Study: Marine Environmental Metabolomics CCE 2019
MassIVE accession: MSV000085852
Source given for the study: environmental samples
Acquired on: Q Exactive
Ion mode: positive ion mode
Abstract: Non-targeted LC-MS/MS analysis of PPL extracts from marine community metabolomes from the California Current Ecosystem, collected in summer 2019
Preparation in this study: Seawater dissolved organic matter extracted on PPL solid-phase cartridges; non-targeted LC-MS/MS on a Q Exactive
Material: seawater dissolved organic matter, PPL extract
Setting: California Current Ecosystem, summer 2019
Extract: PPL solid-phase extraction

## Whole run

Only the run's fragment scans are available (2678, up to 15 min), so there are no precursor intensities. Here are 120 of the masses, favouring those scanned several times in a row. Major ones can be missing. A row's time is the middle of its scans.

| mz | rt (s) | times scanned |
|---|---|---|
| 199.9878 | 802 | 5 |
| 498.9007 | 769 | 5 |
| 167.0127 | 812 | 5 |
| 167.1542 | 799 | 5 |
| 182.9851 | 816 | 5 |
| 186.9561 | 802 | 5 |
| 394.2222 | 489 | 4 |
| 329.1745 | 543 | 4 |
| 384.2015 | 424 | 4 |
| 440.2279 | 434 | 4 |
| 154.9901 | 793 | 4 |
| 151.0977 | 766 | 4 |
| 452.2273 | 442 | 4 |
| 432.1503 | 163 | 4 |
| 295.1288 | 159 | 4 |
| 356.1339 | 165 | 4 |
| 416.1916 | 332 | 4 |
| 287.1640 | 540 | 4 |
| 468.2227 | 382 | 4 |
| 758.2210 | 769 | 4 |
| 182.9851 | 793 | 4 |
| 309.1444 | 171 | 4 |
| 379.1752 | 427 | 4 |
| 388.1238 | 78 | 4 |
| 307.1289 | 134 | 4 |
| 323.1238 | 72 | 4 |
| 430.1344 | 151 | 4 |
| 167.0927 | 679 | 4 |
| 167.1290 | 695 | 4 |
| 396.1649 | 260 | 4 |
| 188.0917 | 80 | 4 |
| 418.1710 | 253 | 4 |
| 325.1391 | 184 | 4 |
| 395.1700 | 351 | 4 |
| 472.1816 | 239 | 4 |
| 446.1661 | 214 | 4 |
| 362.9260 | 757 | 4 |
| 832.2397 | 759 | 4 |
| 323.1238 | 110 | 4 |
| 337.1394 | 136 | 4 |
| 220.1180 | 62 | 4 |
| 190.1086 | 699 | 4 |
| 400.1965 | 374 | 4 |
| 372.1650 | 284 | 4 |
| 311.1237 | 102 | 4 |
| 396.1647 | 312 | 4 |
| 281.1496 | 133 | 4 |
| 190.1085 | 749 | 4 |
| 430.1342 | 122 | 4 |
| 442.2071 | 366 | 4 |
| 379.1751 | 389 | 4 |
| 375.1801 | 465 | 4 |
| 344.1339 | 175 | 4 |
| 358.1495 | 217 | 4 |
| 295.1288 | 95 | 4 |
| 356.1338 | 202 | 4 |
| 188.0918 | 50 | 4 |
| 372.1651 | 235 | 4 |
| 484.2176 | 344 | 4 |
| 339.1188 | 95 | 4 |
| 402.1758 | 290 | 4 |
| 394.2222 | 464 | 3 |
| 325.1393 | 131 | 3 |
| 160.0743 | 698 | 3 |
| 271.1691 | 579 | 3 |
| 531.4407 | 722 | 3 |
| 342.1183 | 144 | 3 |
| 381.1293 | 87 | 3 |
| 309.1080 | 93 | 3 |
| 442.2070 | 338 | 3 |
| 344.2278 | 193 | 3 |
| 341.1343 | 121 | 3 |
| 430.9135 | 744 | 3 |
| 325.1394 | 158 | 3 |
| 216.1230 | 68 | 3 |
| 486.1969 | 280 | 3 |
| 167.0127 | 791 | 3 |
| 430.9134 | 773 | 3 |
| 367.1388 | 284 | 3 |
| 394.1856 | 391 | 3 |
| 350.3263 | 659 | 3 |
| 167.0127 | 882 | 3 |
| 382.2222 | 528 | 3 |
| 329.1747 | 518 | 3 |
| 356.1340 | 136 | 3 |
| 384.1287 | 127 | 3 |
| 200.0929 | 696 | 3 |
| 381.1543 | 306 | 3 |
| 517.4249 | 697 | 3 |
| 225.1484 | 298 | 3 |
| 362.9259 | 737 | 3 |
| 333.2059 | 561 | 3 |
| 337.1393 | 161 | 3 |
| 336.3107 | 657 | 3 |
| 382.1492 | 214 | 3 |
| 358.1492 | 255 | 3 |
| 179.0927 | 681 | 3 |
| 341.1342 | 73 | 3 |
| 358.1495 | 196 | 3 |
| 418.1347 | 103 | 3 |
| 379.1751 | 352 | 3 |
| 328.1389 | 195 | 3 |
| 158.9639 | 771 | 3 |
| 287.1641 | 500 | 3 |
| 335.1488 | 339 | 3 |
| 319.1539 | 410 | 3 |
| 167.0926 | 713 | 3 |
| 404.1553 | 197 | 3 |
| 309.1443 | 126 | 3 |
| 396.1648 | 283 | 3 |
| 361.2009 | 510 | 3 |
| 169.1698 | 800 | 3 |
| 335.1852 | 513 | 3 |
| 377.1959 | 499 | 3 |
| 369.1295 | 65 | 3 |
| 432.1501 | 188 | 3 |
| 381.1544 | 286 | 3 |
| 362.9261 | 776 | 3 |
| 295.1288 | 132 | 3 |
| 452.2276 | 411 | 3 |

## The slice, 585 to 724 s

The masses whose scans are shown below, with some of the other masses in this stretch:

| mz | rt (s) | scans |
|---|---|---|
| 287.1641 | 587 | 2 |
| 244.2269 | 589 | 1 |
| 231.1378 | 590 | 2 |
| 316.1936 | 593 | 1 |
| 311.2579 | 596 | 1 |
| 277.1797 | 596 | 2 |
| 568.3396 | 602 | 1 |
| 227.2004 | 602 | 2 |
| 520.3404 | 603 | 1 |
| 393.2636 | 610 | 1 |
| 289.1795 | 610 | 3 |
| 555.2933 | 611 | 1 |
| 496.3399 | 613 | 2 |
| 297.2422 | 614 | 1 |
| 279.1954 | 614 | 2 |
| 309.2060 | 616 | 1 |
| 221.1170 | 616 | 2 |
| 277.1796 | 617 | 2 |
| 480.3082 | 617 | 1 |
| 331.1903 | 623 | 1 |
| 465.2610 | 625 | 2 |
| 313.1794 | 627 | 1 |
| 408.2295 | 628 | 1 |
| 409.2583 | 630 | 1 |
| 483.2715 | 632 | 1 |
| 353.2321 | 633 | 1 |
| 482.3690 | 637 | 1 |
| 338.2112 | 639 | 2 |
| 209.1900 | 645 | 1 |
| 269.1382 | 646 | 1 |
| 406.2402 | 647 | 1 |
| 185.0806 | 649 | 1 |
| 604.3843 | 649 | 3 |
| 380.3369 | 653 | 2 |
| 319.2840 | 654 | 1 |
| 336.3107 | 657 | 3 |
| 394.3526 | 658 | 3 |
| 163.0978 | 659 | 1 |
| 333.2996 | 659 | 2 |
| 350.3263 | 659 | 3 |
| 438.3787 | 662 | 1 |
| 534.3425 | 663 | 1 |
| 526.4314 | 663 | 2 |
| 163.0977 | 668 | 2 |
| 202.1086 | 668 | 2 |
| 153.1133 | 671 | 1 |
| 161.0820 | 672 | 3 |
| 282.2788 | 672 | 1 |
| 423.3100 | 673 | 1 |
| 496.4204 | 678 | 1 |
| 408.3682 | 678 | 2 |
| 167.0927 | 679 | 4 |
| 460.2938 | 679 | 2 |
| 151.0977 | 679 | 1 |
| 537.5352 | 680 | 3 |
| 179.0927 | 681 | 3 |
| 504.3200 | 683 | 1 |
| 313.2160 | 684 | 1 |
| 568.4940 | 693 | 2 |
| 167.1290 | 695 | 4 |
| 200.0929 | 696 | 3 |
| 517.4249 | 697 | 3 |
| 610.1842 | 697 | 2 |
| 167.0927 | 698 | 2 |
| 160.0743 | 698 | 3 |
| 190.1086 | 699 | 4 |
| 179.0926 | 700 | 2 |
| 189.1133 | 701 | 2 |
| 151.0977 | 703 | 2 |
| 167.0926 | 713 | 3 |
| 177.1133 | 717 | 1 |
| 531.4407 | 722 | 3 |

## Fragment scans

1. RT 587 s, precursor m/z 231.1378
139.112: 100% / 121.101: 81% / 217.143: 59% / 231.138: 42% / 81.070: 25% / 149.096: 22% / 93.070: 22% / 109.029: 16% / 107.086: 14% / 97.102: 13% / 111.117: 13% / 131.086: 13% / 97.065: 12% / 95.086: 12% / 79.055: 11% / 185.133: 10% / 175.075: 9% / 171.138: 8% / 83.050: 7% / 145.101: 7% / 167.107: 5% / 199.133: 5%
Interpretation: The ion is C15H19O2+.
Peaks:
  79.055 C6H7+
  81.070 C6H9+
  83.050 C5H7O+
  93.070 C7H9+
  95.086 C7H11+
  97.065 C6H9O+
  97.102 C7H13+
  107.086 C8H11+
  109.029 C6H5O2+
  111.117 C8H15+
  121.101 C9H13+
  131.086 C10H11+
  139.112 C9H15O+ (C6H4O lost)
  149.096 C10H13O+ (C5H6O lost)
  167.107 C10H15O2+ (C5H4 lost)
  175.075 C11H11O2+ (C4H8 lost)
  185.133 C14H17+ (CH2O2 lost)
  231.138 C15H19O2+ precursor

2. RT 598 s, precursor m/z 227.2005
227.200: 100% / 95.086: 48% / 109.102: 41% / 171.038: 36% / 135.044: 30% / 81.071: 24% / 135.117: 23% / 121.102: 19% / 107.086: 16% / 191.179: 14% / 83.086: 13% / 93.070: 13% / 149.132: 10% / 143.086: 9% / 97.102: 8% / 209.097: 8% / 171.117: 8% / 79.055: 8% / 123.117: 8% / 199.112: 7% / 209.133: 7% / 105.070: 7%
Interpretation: The ion is C14H27O2+.
Peaks:
  79.055 C6H7+
  81.071 C6H9+
  83.086 C6H11+
  93.070 C7H9+
  95.086 C7H11+
  97.102 C7H13+
  105.070 C8H9+
  107.086 C8H11+
  109.102 C8H13+
  121.102 C9H13+
  123.117 C9H15+
  149.132 C11H17+
  191.179 C14H23+ (2 H2O lost)
  227.200 C14H27O2+ precursor

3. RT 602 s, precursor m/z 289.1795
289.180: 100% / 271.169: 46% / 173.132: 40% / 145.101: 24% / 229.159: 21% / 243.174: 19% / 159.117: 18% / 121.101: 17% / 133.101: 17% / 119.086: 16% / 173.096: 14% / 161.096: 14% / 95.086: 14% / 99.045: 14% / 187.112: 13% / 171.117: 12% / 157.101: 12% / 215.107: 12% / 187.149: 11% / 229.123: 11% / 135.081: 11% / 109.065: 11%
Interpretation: The ion is C18H25O3+.
Peaks:
  95.086 C7H11+
  99.045 C5H7O2+
  109.065 C7H9O+
  119.086 C9H11+
  121.101 C9H13+
  133.101 C10H13+
  135.081 C9H11O+
  157.101 C12H13+
  159.117 C12H15+
  161.096 C11H13O+
  171.117 C13H15+
  173.132 C13H17+
  187.112 C13H15O+
  187.149 C14H19+
  215.107 C14H15O2+ (C4H10O lost)
  229.123 C15H17O2+ (C3H8O lost)
  229.159 C16H21O+ (C2H4O2 lost)
  271.169 C18H23O2+ (H2O lost)
  289.180 C18H25O3+ precursor

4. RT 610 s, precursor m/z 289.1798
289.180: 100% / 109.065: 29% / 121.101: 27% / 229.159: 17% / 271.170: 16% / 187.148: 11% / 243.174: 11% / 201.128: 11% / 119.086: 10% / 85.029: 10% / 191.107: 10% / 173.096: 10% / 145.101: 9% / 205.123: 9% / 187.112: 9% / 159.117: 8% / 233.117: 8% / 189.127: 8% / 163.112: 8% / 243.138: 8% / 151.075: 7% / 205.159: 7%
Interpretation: The ion is C18H25O3+.
Peaks:
  85.029 C4H5O2+
  109.065 C7H9O+
  119.086 C9H11+
  121.101 C9H13+
  151.075 C9H11O2+
  159.117 C12H15+
  163.112 C11H15O+
  187.112 C13H15O+
  187.148 C14H19+
  189.127 C13H17O+
  191.107 C12H15O2+ (C6H10O lost)
  201.128 C14H17O+ (C4H8O2 lost)
  205.123 C13H17O2+ (C5H8O lost)
  205.159 C14H21O+ (C4H4O2 lost)
  229.159 C16H21O+ (C2H4O2 lost)
  233.117 C14H17O3+ (C4H8 lost)
  243.138 C16H19O2+ (C2H6O lost)
  243.174 C17H23O+ (CH2O2 lost)
  271.170 C18H23O2+ (H2O lost)
  289.180 C18H25O3+ precursor

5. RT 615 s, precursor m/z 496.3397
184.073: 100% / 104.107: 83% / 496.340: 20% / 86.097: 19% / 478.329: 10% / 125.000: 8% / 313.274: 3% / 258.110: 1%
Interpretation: Fragments are those of a lysophosphatidylcholine. Mass fits LPC 16:0, C24H50NO7P, as [M+H]+.
Peaks:
  86.097 C5H12N+
  104.107 C5H14NO+
  125.000 C2H6O4P+
  184.073 C5H15NO4P+
  478.329 C24H49NO6P+ (H2O lost)
  496.340 C24H51NO7P+ precursor

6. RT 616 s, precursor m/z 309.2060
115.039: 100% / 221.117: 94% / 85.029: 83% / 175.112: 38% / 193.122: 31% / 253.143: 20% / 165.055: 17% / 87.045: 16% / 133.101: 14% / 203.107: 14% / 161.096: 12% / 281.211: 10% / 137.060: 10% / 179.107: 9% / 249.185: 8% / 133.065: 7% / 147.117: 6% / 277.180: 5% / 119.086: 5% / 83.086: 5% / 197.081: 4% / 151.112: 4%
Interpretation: C18H29O4+; most likely C18H28O4 as [M+H]+. No structure assigned.
Peaks:
  83.086 C6H11+
  85.029 C4H5O2+
  87.045 C4H7O2+
  115.039 C5H7O3+
  119.086 C9H11+
  133.065 C9H9O+
  133.101 C10H13+
  137.060 C8H9O2+
  147.117 C11H15+
  161.096 C11H13O+
  165.055 C9H9O3+
  175.112 C12H15O+
  179.107 C11H15O2+
  193.122 C12H17O2+
  197.081 C10H13O4+
  221.117 C13H17O3+ (C5H12O lost)
  249.185 C16H25O2+ (C2H4O2 lost)
  253.143 C14H21O4+ (C4H8 lost)
  277.180 C17H25O3+ (CH4O lost)
  281.211 C17H29O3+ (CO lost)

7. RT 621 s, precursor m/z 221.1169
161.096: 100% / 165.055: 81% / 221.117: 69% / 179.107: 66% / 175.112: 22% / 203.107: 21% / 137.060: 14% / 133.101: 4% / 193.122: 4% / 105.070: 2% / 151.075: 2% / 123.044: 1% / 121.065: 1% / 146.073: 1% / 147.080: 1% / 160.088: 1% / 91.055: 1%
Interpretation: The ion is C13H17O3+.
Peaks:
  133.101 C10H13+ (C3H4O3 lost)
  137.060 C8H9O2+ (C5H8O lost)
  161.096 C11H13O+ (C2H4O2 lost)
  165.055 C9H9O3+ (C4H8 lost)
  175.112 C12H15O+ (CH2O2 lost)
  179.107 C11H15O2+ (C2H2O lost)
  203.107 C13H15O2+ (H2O lost)
  221.117 C13H17O3+ precursor

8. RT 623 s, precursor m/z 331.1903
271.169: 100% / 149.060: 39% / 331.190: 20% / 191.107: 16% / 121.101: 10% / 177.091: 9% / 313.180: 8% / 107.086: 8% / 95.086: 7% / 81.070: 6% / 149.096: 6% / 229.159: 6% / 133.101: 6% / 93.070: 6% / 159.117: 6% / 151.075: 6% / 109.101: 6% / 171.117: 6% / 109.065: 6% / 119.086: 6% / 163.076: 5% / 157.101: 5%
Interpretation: The ion is C20H27O4+.
Peaks:
  81.070 C6H9+
  93.070 C7H9+
  95.086 C7H11+
  107.086 C8H11+
  109.065 C7H9O+
  109.101 C8H13+
  119.086 C9H11+
  121.101 C9H13+
  133.101 C10H13+
  149.060 C9H9O2+
  149.096 C10H13O+
  151.075 C9H11O2+
  157.101 C12H13+
  159.117 C12H15+
  163.076 C10H11O2+
  171.117 C13H15+
  177.091 C11H13O2+
  191.107 C12H15O2+
  229.159 C16H21O+
  271.169 C18H23O2+ (C2H4O2 lost)
  313.180 C20H25O3+ (H2O lost)
  331.190 C20H27O4+ precursor

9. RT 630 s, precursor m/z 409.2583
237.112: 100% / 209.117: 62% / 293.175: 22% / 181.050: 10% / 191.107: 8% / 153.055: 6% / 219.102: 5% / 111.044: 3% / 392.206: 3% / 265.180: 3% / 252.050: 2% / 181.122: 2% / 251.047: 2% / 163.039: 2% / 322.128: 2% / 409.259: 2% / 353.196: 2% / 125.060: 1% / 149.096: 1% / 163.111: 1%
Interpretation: C23H37O6+; most likely C23H36O6 as [M+H]+. No structure assigned.
Peaks:
  153.055 C8H9O3+
  181.050 C9H9O4+
  191.107 C12H15O2+
  209.117 C12H17O3+
  219.102 C13H15O3+
  237.112 C13H17O4+
  293.175 C17H25O4+
  409.259 C23H37O6+ precursor

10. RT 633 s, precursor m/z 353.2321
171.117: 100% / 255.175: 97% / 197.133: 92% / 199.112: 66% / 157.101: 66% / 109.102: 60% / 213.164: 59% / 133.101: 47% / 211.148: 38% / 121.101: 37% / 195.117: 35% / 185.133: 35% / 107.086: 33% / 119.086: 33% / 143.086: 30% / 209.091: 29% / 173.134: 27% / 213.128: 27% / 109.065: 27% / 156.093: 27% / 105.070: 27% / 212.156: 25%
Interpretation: C20H33O5+; most likely C20H32O5 as [M+H]+. No structure assigned.
Peaks:
  105.070 C8H9+
  107.086 C8H11+
  109.065 C7H9O+
  109.102 C8H13+
  119.086 C9H11+
  121.101 C9H13+
  133.101 C10H13+
  143.086 C11H11+
  156.093 C12H12+•
  157.101 C12H13+
  171.117 C13H15+
  173.134 C13H17+
  185.133 C14H17+
  255.175 C18H23O+

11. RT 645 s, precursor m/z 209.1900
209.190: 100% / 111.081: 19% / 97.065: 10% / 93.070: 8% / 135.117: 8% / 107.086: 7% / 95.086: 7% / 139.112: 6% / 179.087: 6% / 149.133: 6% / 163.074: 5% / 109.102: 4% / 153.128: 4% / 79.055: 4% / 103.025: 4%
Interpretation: The ion is C14H25O+.
Peaks:
  79.055 C6H7+
  93.070 C7H9+
  95.086 C7H11+
  97.065 C6H9O+
  107.086 C8H11+
  109.102 C8H13+
  111.081 C7H11O+ (C7H14 lost)
  135.117 C10H15+ (C4H10O lost)
  139.112 C9H15O+ (C5H10 lost)
  149.133 C11H17+ (C3H8O lost)
  153.128 C10H17O+ (C4H8 lost)
  209.190 C14H25O+ precursor

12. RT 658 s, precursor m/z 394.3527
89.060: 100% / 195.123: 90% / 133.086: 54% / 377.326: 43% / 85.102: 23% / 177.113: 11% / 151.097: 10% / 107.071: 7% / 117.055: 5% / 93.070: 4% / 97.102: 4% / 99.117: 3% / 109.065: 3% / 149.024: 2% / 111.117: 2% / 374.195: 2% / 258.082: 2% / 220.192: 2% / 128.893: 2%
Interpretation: C21H48NO5+; most likely C21H44O5 as [M+NH4]+. No structure assigned. Likely class: Organooxygen compounds.
Ranked candidates for C21H44O5 [M+NH4]+:
  2-[2-[2-(2-tridecoxyethoxy)ethoxy]ethoxy]ethanol, CCCCCCCCCCCCCOCCOCCOCCOCCO (13%)
  2-[2-[2-(2-tridecan-7-yloxyethoxy)ethoxy]ethoxy]ethanol, CCCCCCC(CCCCCC)OCCOCCOCCOCCO (6%)
  CCCCCCCCCCCC(C)OCCOCCOCCOCCO (in silico) (4%)
  not listed (77%)
Peaks:
  85.102 C6H13+
  107.071 C4H11O3+
  117.055 C5H9O3+
  151.097 C6H15O4+
  195.123 C8H19O5+

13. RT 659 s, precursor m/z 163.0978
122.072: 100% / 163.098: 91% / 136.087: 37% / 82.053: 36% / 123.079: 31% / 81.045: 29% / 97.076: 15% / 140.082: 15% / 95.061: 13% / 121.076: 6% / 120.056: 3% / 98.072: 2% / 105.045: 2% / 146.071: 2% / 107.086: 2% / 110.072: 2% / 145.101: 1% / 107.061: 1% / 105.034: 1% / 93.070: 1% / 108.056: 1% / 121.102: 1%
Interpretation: The ion is C8H11N4+.
Peaks:
  81.045 C4H5N2+ (C4H6N2 lost)
  95.061 C5H7N2+ (C3H4N2 lost)
  97.076 C5H9N2+ (C3H2N2 lost)
  121.076 C7H9N2+ (CH2N2 lost)
  122.072 C6H8N3+ (C2H3N lost)
  123.079 C6H9N3+•
  136.087 C7H10N3+ (HCN lost)
  163.098 C8H11N4+ precursor

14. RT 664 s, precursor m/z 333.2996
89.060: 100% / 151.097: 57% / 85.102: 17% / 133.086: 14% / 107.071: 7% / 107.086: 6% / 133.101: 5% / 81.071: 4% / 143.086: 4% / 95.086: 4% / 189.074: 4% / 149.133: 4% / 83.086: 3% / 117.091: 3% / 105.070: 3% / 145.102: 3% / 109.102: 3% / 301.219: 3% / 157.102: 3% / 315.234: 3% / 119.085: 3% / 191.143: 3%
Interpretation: C19H41O4+; most likely C19H40O4 as [M+H]+. No structure assigned.
Ranked candidates for C19H40O4 [M+H]+:
  2-[2-(2-tridecoxyethoxy)ethoxy]ethanol, CCCCCCCCCCCCCOCCOCCOCCO (51%)
  not listed (49%)
Peaks:
  81.071 C6H9+
  85.102 C6H13+
  95.086 C7H11+
  107.071 C4H11O3+
  107.086 C8H11+
  133.101 C10H13+
  151.097 C6H15O4+

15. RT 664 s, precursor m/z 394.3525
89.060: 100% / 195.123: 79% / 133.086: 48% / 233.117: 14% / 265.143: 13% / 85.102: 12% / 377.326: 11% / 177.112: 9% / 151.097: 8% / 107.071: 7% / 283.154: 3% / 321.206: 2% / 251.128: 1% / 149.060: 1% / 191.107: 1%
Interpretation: C21H48NO5+; most likely C21H44O5 as [M+NH4]+. No structure assigned. Likely class: Organooxygen compounds.
Ranked candidates for C21H44O5 [M+NH4]+:
  2-[2-[2-(2-tridecoxyethoxy)ethoxy]ethoxy]ethanol, CCCCCCCCCCCCCOCCOCCOCCOCCO (13%)
  2-[2-[2-(2-tridecan-7-yloxyethoxy)ethoxy]ethoxy]ethanol, CCCCCCC(CCCCCC)OCCOCCOCCOCCO (6%)
  CCCCCCCCCCCC(C)OCCOCCOCCOCCO (in silico) (4%)
  not listed (77%)
Peaks:
  85.102 C6H13+
  107.071 C4H11O3+
  151.097 C6H15O4+
  195.123 C8H19O5+
  377.326 C21H45O5+ (NH3 lost)

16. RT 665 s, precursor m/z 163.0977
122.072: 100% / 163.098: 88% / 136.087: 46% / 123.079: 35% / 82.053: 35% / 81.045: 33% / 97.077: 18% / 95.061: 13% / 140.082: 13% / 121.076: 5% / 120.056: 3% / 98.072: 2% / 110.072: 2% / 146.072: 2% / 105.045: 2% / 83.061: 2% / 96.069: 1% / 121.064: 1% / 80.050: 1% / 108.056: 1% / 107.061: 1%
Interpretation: The ion is C8H11N4+.
Peaks:
  81.045 C4H5N2+ (C4H6N2 lost)
  95.061 C5H7N2+ (C3H4N2 lost)
  97.077 C5H9N2+ (C3H2N2 lost)
  121.076 C7H9N2+ (CH2N2 lost)
  122.072 C6H8N3+ (C2H3N lost)
  123.079 C6H9N3+•
  136.087 C7H10N3+ (HCN lost)
  163.098 C8H11N4+ precursor

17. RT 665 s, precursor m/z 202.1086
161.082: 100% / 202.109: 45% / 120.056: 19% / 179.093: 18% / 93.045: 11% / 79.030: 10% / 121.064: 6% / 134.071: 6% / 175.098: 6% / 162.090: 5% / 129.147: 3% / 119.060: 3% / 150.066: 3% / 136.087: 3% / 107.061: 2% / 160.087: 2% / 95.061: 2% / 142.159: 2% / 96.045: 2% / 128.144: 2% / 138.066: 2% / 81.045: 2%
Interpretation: The ion is C10H12N5+.
Peaks:
  79.030 C4H3N2+
  93.045 C5H5N2+
  120.056 C6H6N3+ (C4H6N2 lost)
  134.071 C7H8N3+ (C3H4N2 lost)
  161.082 C8H9N4+ (C2H3N lost)
  175.098 C9H11N4+ (HCN lost)
  202.109 C10H12N5+ precursor

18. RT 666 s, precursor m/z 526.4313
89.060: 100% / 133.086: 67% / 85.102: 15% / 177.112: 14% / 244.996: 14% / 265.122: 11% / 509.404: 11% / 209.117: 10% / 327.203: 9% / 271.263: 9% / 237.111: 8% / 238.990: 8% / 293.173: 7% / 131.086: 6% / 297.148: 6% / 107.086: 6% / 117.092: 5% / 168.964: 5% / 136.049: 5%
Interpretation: C27H60NO8+; most likely C27H56O8 as [M+NH4]+. No structure assigned. Likely class: Organooxygen compounds.
Peaks:
  85.102 C6H13+
  107.086 C8H11+
  117.092 C6H13O2+
  131.086 C10H11+
  209.117 C12H17O3+
  327.203 C14H31O8+

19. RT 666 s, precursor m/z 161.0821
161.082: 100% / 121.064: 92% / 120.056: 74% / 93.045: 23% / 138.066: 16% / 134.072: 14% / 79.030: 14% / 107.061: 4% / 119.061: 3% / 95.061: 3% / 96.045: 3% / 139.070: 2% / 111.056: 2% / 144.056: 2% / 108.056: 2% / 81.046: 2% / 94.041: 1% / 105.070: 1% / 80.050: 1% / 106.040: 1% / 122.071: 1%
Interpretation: The ion is C8H9N4+.
Peaks:
  79.030 C4H3N2+ (C4H6N2 lost)
  93.045 C5H5N2+ (C3H4N2 lost)
  107.061 C6H7N2+ (C2H2N2 lost)
  120.056 C6H6N3+ (C2H3N lost)
  121.064 C6H7N3+•
  134.072 C7H8N3+ (HCN lost)
  161.082 C8H9N4+ precursor

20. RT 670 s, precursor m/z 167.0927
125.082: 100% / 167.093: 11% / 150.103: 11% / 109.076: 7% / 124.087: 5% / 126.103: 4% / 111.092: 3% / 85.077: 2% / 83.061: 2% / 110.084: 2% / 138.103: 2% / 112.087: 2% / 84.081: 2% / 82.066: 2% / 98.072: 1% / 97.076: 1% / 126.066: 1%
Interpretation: C7H11N4O+; most likely C7H10N4O as [M+H]+. No structure assigned. Likely class: Organonitrogen compounds.
Ranked candidates for C7H10N4O [M+H]+:
  CC(=O)Nc1nc(C)nc(C)n1 (in silico) (6%)
  CC(=O)Nc1nnc(C)c(C)n1 (in silico) (5%)
  N-[6-(methylamino)pyrimidin-4-yl]acetamide, CNc1cc(NC(C)=O)ncn1 (4%)
  not listed (85%)
Peaks:
  109.076 C6H9N2+ (CH2N2O lost)
  124.087 C6H10N3+ (HNCO lost)
  125.082 C5H9N4+ (C2H2O lost)
  167.093 C7H11N4O+ precursor

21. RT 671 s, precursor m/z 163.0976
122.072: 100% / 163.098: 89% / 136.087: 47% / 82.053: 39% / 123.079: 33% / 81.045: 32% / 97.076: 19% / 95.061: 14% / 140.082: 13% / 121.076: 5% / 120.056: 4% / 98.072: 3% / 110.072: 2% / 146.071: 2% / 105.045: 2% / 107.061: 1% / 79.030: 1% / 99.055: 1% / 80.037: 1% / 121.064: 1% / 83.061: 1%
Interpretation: The ion is C8H11N4+.
Peaks:
  81.045 C4H5N2+ (C4H6N2 lost)
  95.061 C5H7N2+ (C3H4N2 lost)
  97.076 C5H9N2+ (C3H2N2 lost)
  121.076 C7H9N2+ (CH2N2 lost)
  122.072 C6H8N3+ (C2H3N lost)
  123.079 C6H9N3+•
  136.087 C7H10N3+ (HCN lost)
  163.098 C8H11N4+ precursor

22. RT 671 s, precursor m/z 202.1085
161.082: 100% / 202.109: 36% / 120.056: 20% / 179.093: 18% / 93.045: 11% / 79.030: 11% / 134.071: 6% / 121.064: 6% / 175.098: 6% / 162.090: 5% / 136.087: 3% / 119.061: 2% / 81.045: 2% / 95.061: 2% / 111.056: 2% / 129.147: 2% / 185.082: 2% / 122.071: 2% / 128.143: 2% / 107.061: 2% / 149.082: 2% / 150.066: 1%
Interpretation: The ion is C10H12N5+.
Peaks:
  79.030 C4H3N2+
  93.045 C5H5N2+
  120.056 C6H6N3+ (C4H6N2 lost)
  134.071 C7H8N3+ (C3H4N2 lost)
  161.082 C8H9N4+ (C2H3N lost)
  175.098 C9H11N4+ (HCN lost)
  202.109 C10H12N5+ precursor

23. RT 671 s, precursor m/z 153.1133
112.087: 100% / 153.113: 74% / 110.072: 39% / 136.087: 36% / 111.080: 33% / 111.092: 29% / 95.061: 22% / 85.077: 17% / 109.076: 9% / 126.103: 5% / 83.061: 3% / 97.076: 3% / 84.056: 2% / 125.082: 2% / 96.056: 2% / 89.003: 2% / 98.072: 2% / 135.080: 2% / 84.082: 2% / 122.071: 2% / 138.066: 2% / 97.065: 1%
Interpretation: The ion is C7H13N4+.
Peaks:
  85.077 C4H9N2+ (C3H4N2 lost)
  95.061 C5H7N2+ (C2H6N2 lost)
  109.076 C6H9N2+ (CH4N2 lost)
  110.072 C5H8N3+ (C2H5N lost)
  111.092 C6H11N2+ (CH2N2 lost)
  112.087 C5H10N3+ (C2H3N lost)
  126.103 C6H12N3+ (HCN lost)
  136.087 C7H10N3+ (NH3 lost)
  153.113 C7H13N4+ precursor

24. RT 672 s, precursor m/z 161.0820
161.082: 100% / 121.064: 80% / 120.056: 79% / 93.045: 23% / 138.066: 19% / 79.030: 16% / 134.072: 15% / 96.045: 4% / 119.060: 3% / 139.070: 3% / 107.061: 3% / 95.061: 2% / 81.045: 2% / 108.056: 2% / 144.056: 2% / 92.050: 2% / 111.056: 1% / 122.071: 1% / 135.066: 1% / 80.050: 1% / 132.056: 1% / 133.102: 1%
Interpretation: The ion is C8H9N4+.
Peaks:
  79.030 C4H3N2+ (C4H6N2 lost)
  93.045 C5H5N2+ (C3H4N2 lost)
  119.060 C7H7N2+ (CH2N2 lost)
  120.056 C6H6N3+ (C2H3N lost)
  121.064 C6H7N3+•
  134.072 C7H8N3+ (HCN lost)
  161.082 C8H9N4+ precursor

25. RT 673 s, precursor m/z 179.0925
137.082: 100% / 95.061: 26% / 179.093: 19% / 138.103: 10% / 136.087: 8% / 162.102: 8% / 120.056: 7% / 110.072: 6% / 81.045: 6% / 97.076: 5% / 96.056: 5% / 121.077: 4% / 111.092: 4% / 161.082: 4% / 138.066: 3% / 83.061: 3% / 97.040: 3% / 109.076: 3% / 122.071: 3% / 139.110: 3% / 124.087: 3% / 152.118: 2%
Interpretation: The ion is C8H11N4O+.
Peaks:
  81.045 C4H5N2+ (C4H6N2O lost)
  95.061 C5H7N2+ (C3H4N2O lost)
  96.056 C4H6N3+ (C4H5NO lost)
  97.076 C5H9N2+ (C3H2N2O lost)
  110.072 C5H8N3+ (C3H3NO lost)
  111.092 C6H11N2+ (C2N2O lost)
  120.056 C6H6N3+ (C2H5NO lost)
  121.077 C7H9N2+ (CH2N2O lost)
  136.087 C7H10N3+ (HNCO lost)
  137.082 C6H9N4+ (C2H2O lost)
  179.093 C8H11N4O+ precursor

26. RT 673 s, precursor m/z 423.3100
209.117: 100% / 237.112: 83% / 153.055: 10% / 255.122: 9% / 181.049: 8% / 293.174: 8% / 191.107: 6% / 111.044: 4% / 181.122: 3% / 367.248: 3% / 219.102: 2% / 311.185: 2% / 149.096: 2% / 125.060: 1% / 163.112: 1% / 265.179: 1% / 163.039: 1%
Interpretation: The ion is C25H43O5+.
Peaks:
  153.055 C8H9O3+
  181.049 C9H9O4+
  191.107 C12H15O2+
  209.117 C12H17O3+
  237.112 C13H17O4+
  255.122 C13H19O5+

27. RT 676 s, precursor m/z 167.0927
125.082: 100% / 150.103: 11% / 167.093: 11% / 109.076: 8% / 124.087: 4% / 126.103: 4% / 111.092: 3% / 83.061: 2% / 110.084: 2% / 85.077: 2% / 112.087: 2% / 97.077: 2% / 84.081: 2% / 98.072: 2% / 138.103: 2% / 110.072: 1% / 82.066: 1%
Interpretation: C7H11N4O+; most likely C7H10N4O as [M+H]+. No structure assigned. Likely class: Organonitrogen compounds.
Ranked candidates for C7H10N4O [M+H]+:
  CC(=O)Nc1nc(C)nc(C)n1 (in silico) (6%)
  CC(=O)Nc1nnc(C)c(C)n1 (in silico) (5%)
  N-[6-(methylamino)pyrimidin-4-yl]acetamide, CNc1cc(NC(C)=O)ncn1 (4%)
  not listed (85%)
Peaks:
  109.076 C6H9N2+ (CH2N2O lost)
  124.087 C6H10N3+ (HNCO lost)
  125.082 C5H9N4+ (C2H2O lost)
  167.093 C7H11N4O+ precursor

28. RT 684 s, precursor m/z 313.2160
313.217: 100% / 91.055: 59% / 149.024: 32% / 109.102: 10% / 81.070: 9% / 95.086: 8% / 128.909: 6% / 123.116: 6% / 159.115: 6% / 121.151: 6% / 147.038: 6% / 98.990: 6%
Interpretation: The ion is C21H29O2+.
Peaks:
  81.070 C6H9+
  91.055 C7H7+
  95.086 C7H11+
  109.102 C8H13+
  123.116 C9H15+
  313.217 C21H29O2+ precursor

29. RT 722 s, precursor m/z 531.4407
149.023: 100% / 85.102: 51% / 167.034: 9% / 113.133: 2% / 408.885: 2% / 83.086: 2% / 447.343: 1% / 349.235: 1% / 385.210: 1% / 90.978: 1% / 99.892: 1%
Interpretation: The ion is C34H59O4+. Likely class: Benzene and substituted derivatives.
Peaks:
  85.102 C6H13+
  149.023 C8H5O3+
  167.034 C8H7O4+

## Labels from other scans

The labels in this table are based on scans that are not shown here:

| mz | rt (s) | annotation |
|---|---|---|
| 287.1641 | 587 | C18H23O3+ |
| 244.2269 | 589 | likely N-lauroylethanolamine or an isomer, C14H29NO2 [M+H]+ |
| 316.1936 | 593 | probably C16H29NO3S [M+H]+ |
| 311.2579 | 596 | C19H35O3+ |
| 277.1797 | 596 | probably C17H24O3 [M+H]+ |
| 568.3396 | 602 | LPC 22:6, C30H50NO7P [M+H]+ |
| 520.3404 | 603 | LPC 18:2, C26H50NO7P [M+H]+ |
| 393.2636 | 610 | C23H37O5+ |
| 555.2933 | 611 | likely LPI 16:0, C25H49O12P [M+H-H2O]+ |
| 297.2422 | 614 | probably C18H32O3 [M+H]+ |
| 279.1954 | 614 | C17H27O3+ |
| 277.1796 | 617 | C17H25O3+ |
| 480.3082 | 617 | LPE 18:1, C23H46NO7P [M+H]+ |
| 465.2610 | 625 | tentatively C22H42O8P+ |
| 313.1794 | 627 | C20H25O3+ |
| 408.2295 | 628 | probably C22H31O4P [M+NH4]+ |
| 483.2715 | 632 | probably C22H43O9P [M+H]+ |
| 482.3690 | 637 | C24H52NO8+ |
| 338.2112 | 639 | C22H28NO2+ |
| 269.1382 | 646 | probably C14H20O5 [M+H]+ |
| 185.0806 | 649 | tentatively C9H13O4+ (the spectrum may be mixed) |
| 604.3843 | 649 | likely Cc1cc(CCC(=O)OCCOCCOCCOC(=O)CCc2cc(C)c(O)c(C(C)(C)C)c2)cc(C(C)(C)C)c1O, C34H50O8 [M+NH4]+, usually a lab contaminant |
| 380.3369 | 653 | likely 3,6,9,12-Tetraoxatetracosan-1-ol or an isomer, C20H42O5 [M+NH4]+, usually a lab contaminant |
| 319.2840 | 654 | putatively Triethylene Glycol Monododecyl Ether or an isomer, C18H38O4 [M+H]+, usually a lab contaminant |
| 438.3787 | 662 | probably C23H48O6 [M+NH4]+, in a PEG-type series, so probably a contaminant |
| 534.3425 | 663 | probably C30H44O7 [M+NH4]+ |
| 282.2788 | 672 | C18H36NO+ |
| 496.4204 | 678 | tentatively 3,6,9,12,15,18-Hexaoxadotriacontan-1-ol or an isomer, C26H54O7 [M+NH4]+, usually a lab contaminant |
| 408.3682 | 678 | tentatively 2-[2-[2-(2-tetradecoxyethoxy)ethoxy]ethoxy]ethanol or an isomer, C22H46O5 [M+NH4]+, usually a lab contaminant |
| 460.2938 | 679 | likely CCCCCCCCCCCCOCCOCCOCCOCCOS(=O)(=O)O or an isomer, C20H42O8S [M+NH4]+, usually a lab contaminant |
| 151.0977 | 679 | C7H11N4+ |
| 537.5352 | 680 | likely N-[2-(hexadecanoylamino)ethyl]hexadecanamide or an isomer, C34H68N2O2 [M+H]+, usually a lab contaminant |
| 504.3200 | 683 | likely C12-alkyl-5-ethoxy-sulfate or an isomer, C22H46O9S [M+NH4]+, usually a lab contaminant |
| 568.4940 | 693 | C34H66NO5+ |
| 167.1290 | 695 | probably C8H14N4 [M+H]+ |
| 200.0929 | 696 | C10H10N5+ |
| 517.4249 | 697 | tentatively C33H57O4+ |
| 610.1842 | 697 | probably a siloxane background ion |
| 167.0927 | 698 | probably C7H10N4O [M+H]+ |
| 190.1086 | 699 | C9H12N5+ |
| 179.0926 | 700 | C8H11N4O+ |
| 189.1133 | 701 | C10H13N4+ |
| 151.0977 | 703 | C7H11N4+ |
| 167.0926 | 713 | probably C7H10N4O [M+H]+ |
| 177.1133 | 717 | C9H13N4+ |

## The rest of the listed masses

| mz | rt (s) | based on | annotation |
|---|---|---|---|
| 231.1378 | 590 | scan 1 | C15H19O2+ |
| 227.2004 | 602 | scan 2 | C14H27O2+ |
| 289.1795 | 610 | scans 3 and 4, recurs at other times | C18H25O3+ (perhaps background, or a peak's tail) |
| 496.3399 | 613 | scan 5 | LPC 16:0, C24H50NO7P [M+H]+ |
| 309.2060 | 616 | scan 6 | probably C18H28O4 [M+H]+ |
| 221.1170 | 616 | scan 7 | C13H17O3+ |
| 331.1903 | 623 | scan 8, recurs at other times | C20H27O4+ (perhaps background, or a peak's tail) |
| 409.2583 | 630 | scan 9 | probably C23H36O6 [M+H]+ |
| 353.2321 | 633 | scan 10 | probably C20H32O5 [M+H]+ |
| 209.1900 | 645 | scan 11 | C14H25O+ |
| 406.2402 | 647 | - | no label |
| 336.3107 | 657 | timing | probably [M+NH4]+ of the molecule that gives 319.2840 (putatively Triethylene Glycol Monododecyl Ether or an isomer), usually a lab contaminant |
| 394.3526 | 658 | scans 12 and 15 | probably C21H44O5 [M+NH4]+, in a PEG-type series, so probably a contaminant |
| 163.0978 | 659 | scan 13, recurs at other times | C8H11N4+ (perhaps background, or a peak's tail) |
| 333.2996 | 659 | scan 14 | probably C19H40O4 [M+H]+ |
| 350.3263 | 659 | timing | probably [M+NH4]+ of the molecule that gives 333.2996 (C19H40O4) |
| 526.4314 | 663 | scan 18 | probably C27H56O8 [M+NH4]+, in a PEG-type series, so probably a contaminant |
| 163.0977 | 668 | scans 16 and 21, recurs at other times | C8H11N4+ (perhaps background, or a peak's tail) |
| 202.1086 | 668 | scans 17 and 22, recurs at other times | C10H12N5+ (perhaps background, or a peak's tail) |
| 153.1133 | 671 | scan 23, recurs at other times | C7H13N4+ (perhaps background, or a peak's tail) |
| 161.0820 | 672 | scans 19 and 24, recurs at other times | C8H9N4+ (perhaps background, or a peak's tail) |
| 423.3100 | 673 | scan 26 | C25H43O5+ |
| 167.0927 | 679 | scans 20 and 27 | probably C7H10N4O [M+H]+ |
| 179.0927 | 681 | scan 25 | C8H11N4O+ |
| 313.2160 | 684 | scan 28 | C21H29O2+ |
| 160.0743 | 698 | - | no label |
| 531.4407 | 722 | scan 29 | C34H59O4+ |

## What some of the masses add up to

- At 654 s, 2 masses probably come from one molecule, putatively Triethylene Glycol Monododecyl Ether or an isomer (C18H38O4), usually a lab contaminant: 319.2840 [M+H]+ and 336.3107 [M+NH4]+.
- At 659 s, 2 masses probably come from one molecule, C19H40O4: 333.2996 [M+H]+ and 350.3263 [M+NH4]+.